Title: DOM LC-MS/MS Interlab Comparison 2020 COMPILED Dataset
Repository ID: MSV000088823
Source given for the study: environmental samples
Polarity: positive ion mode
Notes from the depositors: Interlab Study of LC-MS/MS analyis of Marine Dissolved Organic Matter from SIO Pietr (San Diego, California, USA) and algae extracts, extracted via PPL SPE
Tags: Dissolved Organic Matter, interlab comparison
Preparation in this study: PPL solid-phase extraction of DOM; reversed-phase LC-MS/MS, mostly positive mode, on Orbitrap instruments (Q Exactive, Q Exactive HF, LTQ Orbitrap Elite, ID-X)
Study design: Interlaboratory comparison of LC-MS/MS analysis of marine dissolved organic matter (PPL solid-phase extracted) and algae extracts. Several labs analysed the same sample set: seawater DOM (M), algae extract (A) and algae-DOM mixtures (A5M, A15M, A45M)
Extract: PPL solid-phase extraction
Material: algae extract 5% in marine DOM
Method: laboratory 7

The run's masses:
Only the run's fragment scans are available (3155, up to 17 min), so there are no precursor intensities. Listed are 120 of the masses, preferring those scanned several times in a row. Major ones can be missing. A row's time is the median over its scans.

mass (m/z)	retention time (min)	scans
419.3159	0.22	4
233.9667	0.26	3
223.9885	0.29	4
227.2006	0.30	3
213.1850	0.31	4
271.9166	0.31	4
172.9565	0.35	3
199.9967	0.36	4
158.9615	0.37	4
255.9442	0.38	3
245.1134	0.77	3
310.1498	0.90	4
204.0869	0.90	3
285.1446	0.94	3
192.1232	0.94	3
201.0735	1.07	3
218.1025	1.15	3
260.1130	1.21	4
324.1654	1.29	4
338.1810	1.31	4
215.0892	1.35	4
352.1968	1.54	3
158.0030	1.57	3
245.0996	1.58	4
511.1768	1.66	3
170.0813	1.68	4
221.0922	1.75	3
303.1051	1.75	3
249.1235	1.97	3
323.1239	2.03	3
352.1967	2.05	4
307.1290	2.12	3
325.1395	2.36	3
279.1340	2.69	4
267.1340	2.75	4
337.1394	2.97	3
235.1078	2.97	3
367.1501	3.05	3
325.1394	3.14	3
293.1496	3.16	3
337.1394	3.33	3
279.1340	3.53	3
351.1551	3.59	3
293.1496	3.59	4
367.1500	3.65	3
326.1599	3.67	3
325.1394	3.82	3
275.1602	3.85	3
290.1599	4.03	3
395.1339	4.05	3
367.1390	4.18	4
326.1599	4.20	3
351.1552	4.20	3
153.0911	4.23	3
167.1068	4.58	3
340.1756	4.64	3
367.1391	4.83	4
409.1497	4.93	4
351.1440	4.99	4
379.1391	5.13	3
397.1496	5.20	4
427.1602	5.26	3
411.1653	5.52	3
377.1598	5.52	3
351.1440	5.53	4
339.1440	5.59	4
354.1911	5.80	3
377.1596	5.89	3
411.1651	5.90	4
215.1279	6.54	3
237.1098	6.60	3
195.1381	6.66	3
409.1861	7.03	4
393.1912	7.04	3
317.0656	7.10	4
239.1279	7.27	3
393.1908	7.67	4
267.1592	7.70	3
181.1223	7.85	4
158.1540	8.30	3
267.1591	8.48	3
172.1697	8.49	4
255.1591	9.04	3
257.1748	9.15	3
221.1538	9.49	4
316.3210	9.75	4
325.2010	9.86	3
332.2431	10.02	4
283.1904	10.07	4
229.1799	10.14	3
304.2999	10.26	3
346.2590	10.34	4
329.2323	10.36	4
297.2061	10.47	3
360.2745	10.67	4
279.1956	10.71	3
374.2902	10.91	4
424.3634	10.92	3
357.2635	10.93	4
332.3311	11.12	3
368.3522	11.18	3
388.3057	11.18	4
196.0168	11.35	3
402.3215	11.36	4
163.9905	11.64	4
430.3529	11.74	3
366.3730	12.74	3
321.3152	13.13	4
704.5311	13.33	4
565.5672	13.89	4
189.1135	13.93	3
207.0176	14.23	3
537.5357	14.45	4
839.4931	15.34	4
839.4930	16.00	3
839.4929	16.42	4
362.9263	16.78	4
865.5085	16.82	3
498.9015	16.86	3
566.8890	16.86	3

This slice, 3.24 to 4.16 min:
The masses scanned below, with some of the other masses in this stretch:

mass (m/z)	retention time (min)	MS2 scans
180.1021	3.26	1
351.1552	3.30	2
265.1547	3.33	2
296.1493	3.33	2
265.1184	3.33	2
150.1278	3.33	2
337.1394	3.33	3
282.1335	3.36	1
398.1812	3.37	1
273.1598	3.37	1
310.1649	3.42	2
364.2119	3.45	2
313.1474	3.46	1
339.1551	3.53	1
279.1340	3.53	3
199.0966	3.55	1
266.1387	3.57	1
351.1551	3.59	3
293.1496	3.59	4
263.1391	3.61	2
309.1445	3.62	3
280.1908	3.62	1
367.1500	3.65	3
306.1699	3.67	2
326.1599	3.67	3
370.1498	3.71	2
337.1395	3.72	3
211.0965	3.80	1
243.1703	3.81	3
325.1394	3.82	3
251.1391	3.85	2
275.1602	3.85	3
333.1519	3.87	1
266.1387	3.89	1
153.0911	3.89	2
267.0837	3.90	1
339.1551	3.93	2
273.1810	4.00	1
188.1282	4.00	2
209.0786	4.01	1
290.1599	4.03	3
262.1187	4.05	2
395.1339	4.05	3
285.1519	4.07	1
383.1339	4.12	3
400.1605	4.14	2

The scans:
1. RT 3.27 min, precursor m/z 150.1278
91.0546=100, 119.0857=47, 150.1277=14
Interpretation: Ion formula C10H16N+; adduct and structure open. Estimated probability 1.00. Likely class: Benzene and substituted derivatives.
Assigned peaks:
  m/z 91.0546 C7H7+ loss of C3H9N
  m/z 119.0857 C9H11+ loss of CH5N
  m/z 150.1277 C10H16N+ precursor

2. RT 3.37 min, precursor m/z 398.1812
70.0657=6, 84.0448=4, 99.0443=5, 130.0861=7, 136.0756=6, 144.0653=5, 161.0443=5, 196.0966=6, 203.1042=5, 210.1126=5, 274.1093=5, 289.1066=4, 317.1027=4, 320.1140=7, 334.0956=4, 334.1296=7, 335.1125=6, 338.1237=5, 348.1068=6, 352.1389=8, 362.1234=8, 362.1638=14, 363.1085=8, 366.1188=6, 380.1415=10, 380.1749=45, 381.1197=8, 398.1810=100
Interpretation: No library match. No formula scored well. Fragments with one fitting formula: 99.0443 C5H7O2+, 84.0448 C4H6NO+, 70.0657 C4H8N+.

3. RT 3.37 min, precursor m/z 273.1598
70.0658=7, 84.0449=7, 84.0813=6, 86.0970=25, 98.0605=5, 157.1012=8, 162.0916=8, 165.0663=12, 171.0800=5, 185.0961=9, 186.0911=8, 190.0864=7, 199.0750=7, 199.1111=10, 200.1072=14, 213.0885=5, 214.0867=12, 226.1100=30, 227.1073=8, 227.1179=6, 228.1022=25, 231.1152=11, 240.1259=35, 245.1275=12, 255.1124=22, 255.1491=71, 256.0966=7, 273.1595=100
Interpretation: Best ion formula, uncertain: C16H21N2O2+. Estimated probability 0.84.
Assigned peaks:
  m/z 70.0658 C4H8N+
  m/z 84.0449 C4H6NO+
  m/z 84.0813 C5H10N+
  m/z 86.0970 C5H12N+
  m/z 98.0605 C5H8NO+
  m/z 157.1012 C12H13+
  m/z 162.0916 C10H12NO+
  m/z 165.0663 C8H9N2O2+
  m/z 185.0961 C13H13O+ loss of C3H8N2O
  m/z 186.0911 C12H12NO+ loss of C4H9NO
  m/z 190.0864 C11H12NO2+ loss of C5H9N
  m/z 200.1072 C13H14NO+ loss of C3H7NO
  m/z 214.0867 C13H12NO2+ loss of C3H9N
  m/z 226.1100 C14H14N2O+•
  m/z 227.1073 C15H15O2+ loss of CH6N2
  m/z 227.1179 C14H15N2O+ loss of C2H6O
  m/z 228.1022 C14H14NO2+ loss of C2H7N
  m/z 240.1259 C15H16N2O+•
  m/z 255.1491 C16H19N2O+ loss of H2O
  m/z 273.1595 C16H21N2O2+ precursor

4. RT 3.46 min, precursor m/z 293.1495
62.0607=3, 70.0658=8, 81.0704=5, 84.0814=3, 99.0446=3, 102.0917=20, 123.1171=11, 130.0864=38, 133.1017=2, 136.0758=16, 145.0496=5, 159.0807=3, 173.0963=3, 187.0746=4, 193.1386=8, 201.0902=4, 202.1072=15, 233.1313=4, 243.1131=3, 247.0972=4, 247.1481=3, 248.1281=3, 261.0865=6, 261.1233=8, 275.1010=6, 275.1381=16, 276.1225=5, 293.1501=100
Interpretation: Ion formula C15H21N2O4+; adduct and structure open. Estimated probability 0.97.
Assigned peaks:
  m/z 62.0607 C2H8NO+
  m/z 70.0658 C4H8N+
  m/z 81.0704 C6H9+
  m/z 84.0814 C5H10N+
  m/z 99.0446 C5H7O2+
  m/z 102.0917 C5H12NO+
  m/z 123.1171 C9H15+
  m/z 130.0864 C6H12NO2+
  m/z 133.1017 C10H13+
  m/z 136.0758 C8H10NO+
  m/z 145.0496 C6H9O4+
  m/z 159.0807 C11H11O+
  m/z 173.0963 C12H13O+
  m/z 202.1072 C9H16NO4+ loss of C6H5N
  m/z 243.1131 C14H15N2O2+
  m/z 247.0972 C14H15O4+ loss of CH6N2
  m/z 248.1281 C14H18NO3+ loss of CH3NO
  m/z 261.1233 C14H17N2O3+ loss of CH4O
  m/z 293.1501 C15H21N2O4+ precursor

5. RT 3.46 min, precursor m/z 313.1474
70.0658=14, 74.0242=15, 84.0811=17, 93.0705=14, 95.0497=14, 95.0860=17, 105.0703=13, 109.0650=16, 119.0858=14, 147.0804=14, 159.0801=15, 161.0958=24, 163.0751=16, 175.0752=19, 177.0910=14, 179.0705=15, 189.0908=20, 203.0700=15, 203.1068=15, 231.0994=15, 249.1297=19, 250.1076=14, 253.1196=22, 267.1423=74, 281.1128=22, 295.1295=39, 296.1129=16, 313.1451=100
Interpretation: C15H22NO6+; most likely C15H21NO6 as [M+H]+. No structure assigned. What was isolated is the M+1 isotope of that ion. Estimated probability 0.83.

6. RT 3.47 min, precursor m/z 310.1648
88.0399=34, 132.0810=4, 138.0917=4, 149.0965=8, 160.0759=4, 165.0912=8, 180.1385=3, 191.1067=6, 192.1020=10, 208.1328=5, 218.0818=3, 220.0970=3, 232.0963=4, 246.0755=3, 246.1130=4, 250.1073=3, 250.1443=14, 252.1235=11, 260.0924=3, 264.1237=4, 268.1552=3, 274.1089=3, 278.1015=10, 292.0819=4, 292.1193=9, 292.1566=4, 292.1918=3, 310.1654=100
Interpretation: Ion formula C16H24NO5+; adduct and structure open. Estimated probability 1.00.
Assigned peaks:
  m/z 88.0399 C3H6NO2+
  m/z 132.0810 C9H10N+
  m/z 138.0917 C8H12NO+
  m/z 149.0965 C10H13O+
  m/z 160.0759 C10H10NO+
  m/z 165.0912 C10H13O2+
  m/z 180.1385 C11H18NO+
  m/z 191.1067 C12H15O2+
  m/z 192.1020 C11H14NO2+
  m/z 220.0970 C12H14NO3+ loss of C4H10O2
  m/z 246.1130 C14H16NO3+
  m/z 250.1073 C13H16NO4+ loss of C3H8O
  m/z 250.1443 C14H20NO3+ loss of C2H4O2
  m/z 252.1235 C13H18NO4+ loss of C3H6O
  m/z 264.1237 C14H18NO4+ loss of C2H6O
  m/z 268.1552 C14H22NO4+ loss of C2H2O
  m/z 310.1654 C16H24NO5+ precursor

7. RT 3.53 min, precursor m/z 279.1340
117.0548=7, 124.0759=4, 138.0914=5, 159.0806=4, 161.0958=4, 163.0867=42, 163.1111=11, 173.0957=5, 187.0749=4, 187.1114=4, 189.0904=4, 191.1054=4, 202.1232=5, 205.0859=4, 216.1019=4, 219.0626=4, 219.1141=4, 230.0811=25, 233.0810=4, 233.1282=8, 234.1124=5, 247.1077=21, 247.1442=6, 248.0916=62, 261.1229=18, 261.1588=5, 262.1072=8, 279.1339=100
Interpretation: Ion formula C14H19N2O4+; adduct and structure open. Estimated probability 0.95.
Assigned peaks:
  m/z 117.0548 C5H9O3+
  m/z 124.0759 C7H10NO+
  m/z 138.0914 C8H12NO+
  m/z 159.0806 C11H11O+
  m/z 161.0958 C11H13O+
  m/z 163.0867 C9H11N2O+
  m/z 173.0957 C12H13O+
  m/z 187.1114 C13H15O+ loss of CH4N2O3
  m/z 202.1232 C13H16NO+ loss of CH3NO3
  m/z 205.0859 C12H13O3+ loss of C2H6N2O
  m/z 216.1019 C13H14NO2+ loss of CH5NO2
  m/z 219.1141 C12H15N2O2+ loss of C2H4O2
  m/z 230.0811 C13H12NO3+
  m/z 233.0810 C13H13O4+ loss of CH6N2
  m/z 233.1282 C13H17N2O2+ loss of CH2O2
  m/z 234.1124 C13H16NO3+ loss of CH3NO
  m/z 247.1077 C13H15N2O3+ loss of CH4O
  m/z 248.0916 C13H14NO4+ loss of CH5N
  m/z 279.1339 C14H19N2O4+ precursor

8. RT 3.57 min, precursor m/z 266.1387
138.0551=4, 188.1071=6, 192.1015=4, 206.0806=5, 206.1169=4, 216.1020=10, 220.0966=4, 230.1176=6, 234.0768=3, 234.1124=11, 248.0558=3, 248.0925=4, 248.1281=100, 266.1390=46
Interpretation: Ion formula C14H20NO4+; adduct and structure open. Estimated probability 1.00.
Assigned peaks:
  m/z 188.1071 C12H14NO+ loss of C2H6O3
  m/z 216.1020 C13H14NO2+
  m/z 220.0966 C12H14NO3+ loss of C2H6O
  m/z 230.1176 C14H16NO2+ loss of 2 H2O
  m/z 234.1124 C13H16NO3+ loss of CH4O
  m/z 248.1281 C14H18NO3+ loss of H2O
  m/z 266.1390 C14H20NO4+ precursor

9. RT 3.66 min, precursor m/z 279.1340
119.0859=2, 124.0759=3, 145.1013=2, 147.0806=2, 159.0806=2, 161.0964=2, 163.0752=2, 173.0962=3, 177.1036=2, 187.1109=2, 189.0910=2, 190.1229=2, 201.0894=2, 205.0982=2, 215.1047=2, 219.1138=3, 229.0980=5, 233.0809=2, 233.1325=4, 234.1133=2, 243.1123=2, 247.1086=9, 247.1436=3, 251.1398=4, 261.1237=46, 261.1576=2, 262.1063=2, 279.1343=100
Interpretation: Ion formula C14H19N2O4+; adduct and structure open. Estimated probability 0.91.
Assigned peaks:
  m/z 124.0759 C7H10NO+
  m/z 145.1013 C11H13+
  m/z 147.0806 C10H11O+
  m/z 159.0806 C11H11O+
  m/z 161.0964 C11H13O+
  m/z 173.0962 C12H13O+
  m/z 205.0982 C11H13N2O2+ loss of C3H6O2
  m/z 219.1138 C12H15N2O2+ loss of C2H4O2
  m/z 229.0980 C13H13N2O2+
  m/z 233.0809 C13H13O4+ loss of CH6N2
  m/z 234.1133 C13H16NO3+ loss of CH3NO
  m/z 247.1086 C13H15N2O3+ loss of CH4O
  m/z 251.1398 C13H19N2O3+ loss of CO
  m/z 261.1237 C14H17N2O3+ loss of H2O
  m/z 279.1343 C14H19N2O4+ precursor

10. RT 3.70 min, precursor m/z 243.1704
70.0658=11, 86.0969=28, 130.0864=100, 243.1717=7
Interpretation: C12H23N2O3+; most likely C12H22N2O3 as [M+H]+. No structure assigned. Estimated probability 0.97. Likely class: Carboxylic acids and derivatives.
Possible structures for C12H22N2O3 [M+H]+ (probability):
  CCC(C)C(N)C(=O)N1CCCC1C(=O)OC (in silico): 0.13
  other: 0.87
Assigned peaks:
  m/z 70.0658 C4H8N+
  m/z 86.0969 C5H12N+
  m/z 130.0864 C6H12NO2+
  m/z 243.1717 C12H23N2O3+ precursor

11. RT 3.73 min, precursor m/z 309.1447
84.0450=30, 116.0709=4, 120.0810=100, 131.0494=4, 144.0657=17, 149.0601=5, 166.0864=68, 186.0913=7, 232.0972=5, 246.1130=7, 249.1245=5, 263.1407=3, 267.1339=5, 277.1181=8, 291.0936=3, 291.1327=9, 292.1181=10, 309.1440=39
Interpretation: Ion formula C15H21N2O5+; adduct and structure open. Estimated probability 1.00. Likely class: Carboxylic acids and derivatives.
Assigned peaks:
  m/z 84.0450 C4H6NO+
  m/z 116.0709 C5H10NO2+
  m/z 120.0810 C8H10N+
  m/z 131.0494 C9H7O+
  m/z 144.0657 C6H10NO3+
  m/z 149.0601 C9H9O2+
  m/z 166.0864 C9H12NO2+
  m/z 186.0913 C12H12NO+
  m/z 232.0972 C13H14NO3+ loss of C2H7NO2
  m/z 246.1130 C14H16NO3+ loss of CH5NO2
  m/z 249.1245 C13H17N2O3+ loss of C2H4O2
  m/z 267.1339 C13H19N2O4+ loss of C2H2O
  m/z 292.1181 C15H18NO5+ loss of NH3
  m/z 309.1440 C15H21N2O5+ precursor

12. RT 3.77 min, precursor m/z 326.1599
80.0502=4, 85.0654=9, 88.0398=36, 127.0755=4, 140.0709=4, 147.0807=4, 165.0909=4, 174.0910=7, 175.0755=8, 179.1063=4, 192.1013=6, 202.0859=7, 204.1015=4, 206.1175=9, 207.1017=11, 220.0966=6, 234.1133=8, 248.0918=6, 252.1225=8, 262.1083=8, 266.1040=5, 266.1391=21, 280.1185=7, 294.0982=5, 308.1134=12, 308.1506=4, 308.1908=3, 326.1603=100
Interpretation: Ion formula C16H24NO6+; adduct and structure open. Estimated probability 0.99.
Assigned peaks:
  m/z 80.0502 C5H6N+
  m/z 85.0654 C5H9O+
  m/z 88.0398 C3H6NO2+
  m/z 127.0755 C7H11O2+
  m/z 140.0709 C7H10NO2+
  m/z 147.0807 C10H11O+
  m/z 165.0909 C10H13O2+
  m/z 174.0910 C11H12NO+
  m/z 175.0755 C11H11O2+
  m/z 179.1063 C11H15O2+
  m/z 206.1175 C12H16NO2+
  m/z 207.1017 C12H15O3+
  m/z 220.0966 C12H14NO3+
  m/z 234.1133 C13H16NO3+ loss of C3H8O3
  m/z 248.0918 C13H14NO4+
  m/z 262.1083 C14H16NO4+
  m/z 266.1040 C13H16NO5+ loss of C3H8O
  m/z 266.1391 C14H20NO4+ loss of C2H4O2
  m/z 280.1185 C14H18NO5+ loss of C2H6O
  m/z 308.1506 C16H22NO5+ loss of H2O
  m/z 326.1603 C16H24NO6+ precursor

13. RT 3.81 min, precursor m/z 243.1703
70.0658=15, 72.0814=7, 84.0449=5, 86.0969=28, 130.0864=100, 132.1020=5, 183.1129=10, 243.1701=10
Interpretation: C12H23N2O3+; most likely C12H22N2O3 as [M+H]+. No structure assigned. Estimated probability 0.97. Likely class: Carboxylic acids and derivatives.
Assigned peaks:
  m/z 70.0658 C4H8N+
  m/z 72.0814 C4H10N+
  m/z 84.0449 C4H6NO+
  m/z 86.0969 C5H12N+
  m/z 130.0864 C6H12NO2+
  m/z 132.1020 C6H14NO2+
  m/z 183.1129 C9H15N2O2+ loss of C3H8O
  m/z 243.1701 C12H23N2O3+ precursor

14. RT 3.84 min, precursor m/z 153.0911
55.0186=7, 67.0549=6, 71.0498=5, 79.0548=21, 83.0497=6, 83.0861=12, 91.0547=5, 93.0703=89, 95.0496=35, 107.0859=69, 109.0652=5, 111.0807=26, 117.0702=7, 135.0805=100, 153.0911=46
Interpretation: Ion formula C9H13O2+; adduct and structure open. Possibly formed in the source. Estimated probability 1.00.
Assigned peaks:
  m/z 55.0186 C3H3O+ loss of C6H10O
  m/z 67.0549 C5H7+ loss of C4H6O2
  m/z 71.0498 C4H7O+ loss of C5H6O
  m/z 79.0548 C6H7+ loss of C3H6O2
  m/z 83.0497 C5H7O+ loss of C4H6O
  m/z 83.0861 C6H11+ loss of C3H2O2
  m/z 91.0547 C7H7+ loss of C2H6O2
  m/z 93.0703 C7H9+ loss of C2H4O2
  m/z 95.0496 C6H7O+ loss of C3H6O
  m/z 107.0859 C8H11+ loss of CH2O2
  m/z 109.0652 C7H9O+ loss of C2H4O
  m/z 111.0807 C7H11O+ loss of C2H2O
  m/z 117.0702 C9H9+ loss of 2 H2O
  m/z 135.0805 C9H11O+ loss of H2O
  m/z 153.0911 C9H13O2+ precursor

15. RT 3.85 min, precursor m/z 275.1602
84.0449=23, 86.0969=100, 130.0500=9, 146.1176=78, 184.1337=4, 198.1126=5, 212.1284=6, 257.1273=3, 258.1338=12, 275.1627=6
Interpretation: Level 3: related to the [M+H]+ ion of gamma-Glutamylleucine, CC(C)CC(NC(=O)CCC(N)C(=O)O)C(=O)O, with +CH2 (+14.0157 Da). So [M+H]+ of C12H22N2O5. Probably one more CH2 (methylated form or homolog); the site is not known.
Assigned peaks:
  m/z 84.0449 C4H6NO+
  m/z 86.0969 C5H12N+
  m/z 130.0500 C5H8NO3+
  m/z 146.1176 C7H16NO2+
  m/z 184.1337 C10H18NO2+ loss of C2H5NO3
  m/z 198.1126 C10H16NO3+ loss of C2H7NO2
  m/z 212.1284 C11H18NO3+ loss of CH5NO2
  m/z 258.1338 C12H20NO5+ loss of NH3
  m/z 275.1627 C12H23N2O5+ precursor

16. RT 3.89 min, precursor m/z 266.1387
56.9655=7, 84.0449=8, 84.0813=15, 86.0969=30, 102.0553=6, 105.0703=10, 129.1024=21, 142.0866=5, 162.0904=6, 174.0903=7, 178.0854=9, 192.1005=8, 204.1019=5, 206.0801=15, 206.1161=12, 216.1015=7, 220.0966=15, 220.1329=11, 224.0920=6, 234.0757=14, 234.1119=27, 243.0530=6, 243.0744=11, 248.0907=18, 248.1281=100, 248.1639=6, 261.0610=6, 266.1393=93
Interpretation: Ion formula C14H20NO4+; adduct and structure open. This scan alone may not settle the call. Estimated probability 0.98.
Assigned peaks:
  m/z 84.0449 C4H6NO+
  m/z 84.0813 C5H10N+
  m/z 86.0969 C5H12N+
  m/z 102.0553 C4H8NO2+
  m/z 105.0703 C8H9+
  m/z 142.0866 C7H12NO2+
  m/z 204.1019 C12H14NO2+ loss of C2H6O2
  m/z 220.0966 C12H14NO3+ loss of C2H6O
  m/z 224.0920 C11H14NO4+ loss of C3H6
  m/z 248.1281 C14H18NO3+ loss of H2O
  m/z 266.1393 C14H20NO4+ precursor

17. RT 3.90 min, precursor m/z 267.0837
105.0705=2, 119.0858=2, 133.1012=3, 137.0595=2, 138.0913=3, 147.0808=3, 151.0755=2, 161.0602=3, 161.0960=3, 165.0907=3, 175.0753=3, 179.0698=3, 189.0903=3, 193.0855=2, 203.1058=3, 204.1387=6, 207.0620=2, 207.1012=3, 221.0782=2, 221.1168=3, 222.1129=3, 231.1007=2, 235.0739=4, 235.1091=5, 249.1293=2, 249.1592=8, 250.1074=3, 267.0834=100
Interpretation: Ion formula C11H16NaO6+; adduct and structure open. This ion alone may not settle the call.

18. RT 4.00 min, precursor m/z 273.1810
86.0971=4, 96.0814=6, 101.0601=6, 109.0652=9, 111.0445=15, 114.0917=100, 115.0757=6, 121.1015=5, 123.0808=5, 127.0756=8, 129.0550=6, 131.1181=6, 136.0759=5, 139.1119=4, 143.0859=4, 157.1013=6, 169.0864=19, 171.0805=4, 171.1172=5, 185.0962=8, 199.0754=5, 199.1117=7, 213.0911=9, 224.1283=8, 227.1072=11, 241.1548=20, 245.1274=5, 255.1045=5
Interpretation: C13H25N2O4+; most likely C13H24N2O4 as [M+H]+. No structure assigned. Estimated probability 0.91. Likely class: Fatty Acyls.
Assigned peaks:
  m/z 86.0971 C5H12N+
  m/z 96.0814 C6H10N+
  m/z 101.0601 C5H9O2+
  m/z 109.0652 C7H9O+
  m/z 111.0445 C6H7O2+
  m/z 114.0917 C6H12NO+
  m/z 115.0757 C6H11O2+
  m/z 121.1015 C9H13+
  m/z 123.0808 C8H11O+
  m/z 127.0756 C7H11O2+
  m/z 129.0550 C6H9O3+
  m/z 131.1181 C6H15N2O+
  m/z 136.0759 C8H10NO+
  m/z 139.1119 C9H15O+
  m/z 143.0859 C11H11+
  m/z 157.1013 C12H13+
  m/z 169.0864 C9H13O3+
  m/z 224.1283 C12H18NO3+
  m/z 241.1548 C12H21N2O3+ loss of CH4O

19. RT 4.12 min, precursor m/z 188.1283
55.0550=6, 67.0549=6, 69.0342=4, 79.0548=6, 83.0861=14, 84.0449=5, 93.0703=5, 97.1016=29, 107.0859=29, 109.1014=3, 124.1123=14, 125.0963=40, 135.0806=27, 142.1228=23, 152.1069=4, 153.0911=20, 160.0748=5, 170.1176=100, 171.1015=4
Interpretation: [M+H]+ of C9H17NO3; best candidate, uncertain: 9-amino-9-oxononanoic acid, NC(=O)CCCCCCCC(=O)O. Estimated probability 0.52. Likely class: Fatty Acyls.
Possible structures for C9H17NO3 [M+H]+ (probability):
  9-amino-9-oxononanoic acid, NC(=O)CCCCCCCC(=O)O: 0.52
  8-amino-7-oxononanoic acid, CC(N)C(=O)CCCCCC(=O)O: 0.07
  8-amino-2-methyl-8-oxooctanoic acid, CC(CCCCCC(N)=O)C(=O)O: 0.05
  other: 0.36
Assigned peaks:
  m/z 55.0550 C4H7+
  m/z 67.0549 C5H7+
  m/z 79.0548 C6H7+
  m/z 83.0861 C6H11+
  m/z 84.0449 C4H6NO+
  m/z 93.0703 C7H9+
  m/z 97.1016 C7H13+ loss of C2H5NO3
  m/z 107.0859 C8H11+
  m/z 124.1123 C8H14N+ loss of CH2O2 + H2O
  m/z 125.0963 C8H13O+ loss of CH5NO2
  m/z 135.0806 C9H11O+ loss of 2 H2O + NH3
  m/z 142.1228 C8H16NO+ loss of CH2O2
  m/z 152.1069 C9H14NO+ loss of 2 H2O
  m/z 153.0911 C9H13O2+ loss of H2O + NH3
  m/z 170.1176 C9H16NO2+ loss of H2O

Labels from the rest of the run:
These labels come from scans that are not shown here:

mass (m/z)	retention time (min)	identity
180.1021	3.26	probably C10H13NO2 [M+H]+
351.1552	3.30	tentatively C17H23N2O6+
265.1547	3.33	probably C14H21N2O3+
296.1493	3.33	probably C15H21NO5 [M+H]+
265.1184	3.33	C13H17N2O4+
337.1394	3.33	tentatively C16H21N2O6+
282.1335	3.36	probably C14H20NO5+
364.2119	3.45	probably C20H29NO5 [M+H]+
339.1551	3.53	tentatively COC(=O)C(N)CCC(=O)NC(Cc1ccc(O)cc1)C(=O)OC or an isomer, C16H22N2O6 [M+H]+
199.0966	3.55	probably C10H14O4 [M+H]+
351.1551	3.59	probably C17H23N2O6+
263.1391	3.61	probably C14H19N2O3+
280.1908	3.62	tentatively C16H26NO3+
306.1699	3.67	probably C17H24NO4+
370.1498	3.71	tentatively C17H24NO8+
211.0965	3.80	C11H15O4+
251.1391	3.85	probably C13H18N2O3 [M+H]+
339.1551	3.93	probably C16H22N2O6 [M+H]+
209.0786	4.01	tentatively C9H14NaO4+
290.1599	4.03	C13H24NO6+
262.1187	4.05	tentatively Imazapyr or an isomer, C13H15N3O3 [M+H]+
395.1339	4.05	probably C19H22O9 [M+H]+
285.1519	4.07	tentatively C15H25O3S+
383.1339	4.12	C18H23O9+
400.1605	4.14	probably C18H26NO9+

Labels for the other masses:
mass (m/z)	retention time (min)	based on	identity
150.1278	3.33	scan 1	C10H16N+
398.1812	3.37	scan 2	unknown
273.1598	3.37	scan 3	tentatively C16H21N2O2+
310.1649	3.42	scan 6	C16H24NO5+
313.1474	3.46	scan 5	perhaps an isotope peak of C15H22NO6+
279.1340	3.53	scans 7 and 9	C14H19N2O4+
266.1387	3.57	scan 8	C14H20NO4+
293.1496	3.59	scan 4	C15H21N2O4+
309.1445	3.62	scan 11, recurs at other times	C15H21N2O5+ (perhaps background, or a peak's tail)
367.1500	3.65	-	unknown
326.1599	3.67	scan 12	C16H24NO6+
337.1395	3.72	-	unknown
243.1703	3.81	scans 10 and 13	probably C12H22N2O3 [M+H]+
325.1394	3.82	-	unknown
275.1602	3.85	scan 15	probably C12H22N2O5 [M+H]+
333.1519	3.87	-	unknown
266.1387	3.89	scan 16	probably C14H20NO4+
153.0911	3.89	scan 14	C9H13O2+
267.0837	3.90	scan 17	probably C11H16NaO6+
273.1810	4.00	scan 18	probably C13H24N2O4 [M+H]+
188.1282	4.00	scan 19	tentatively 9-amino-9-oxononanoic acid, C9H17NO3 [M+H]+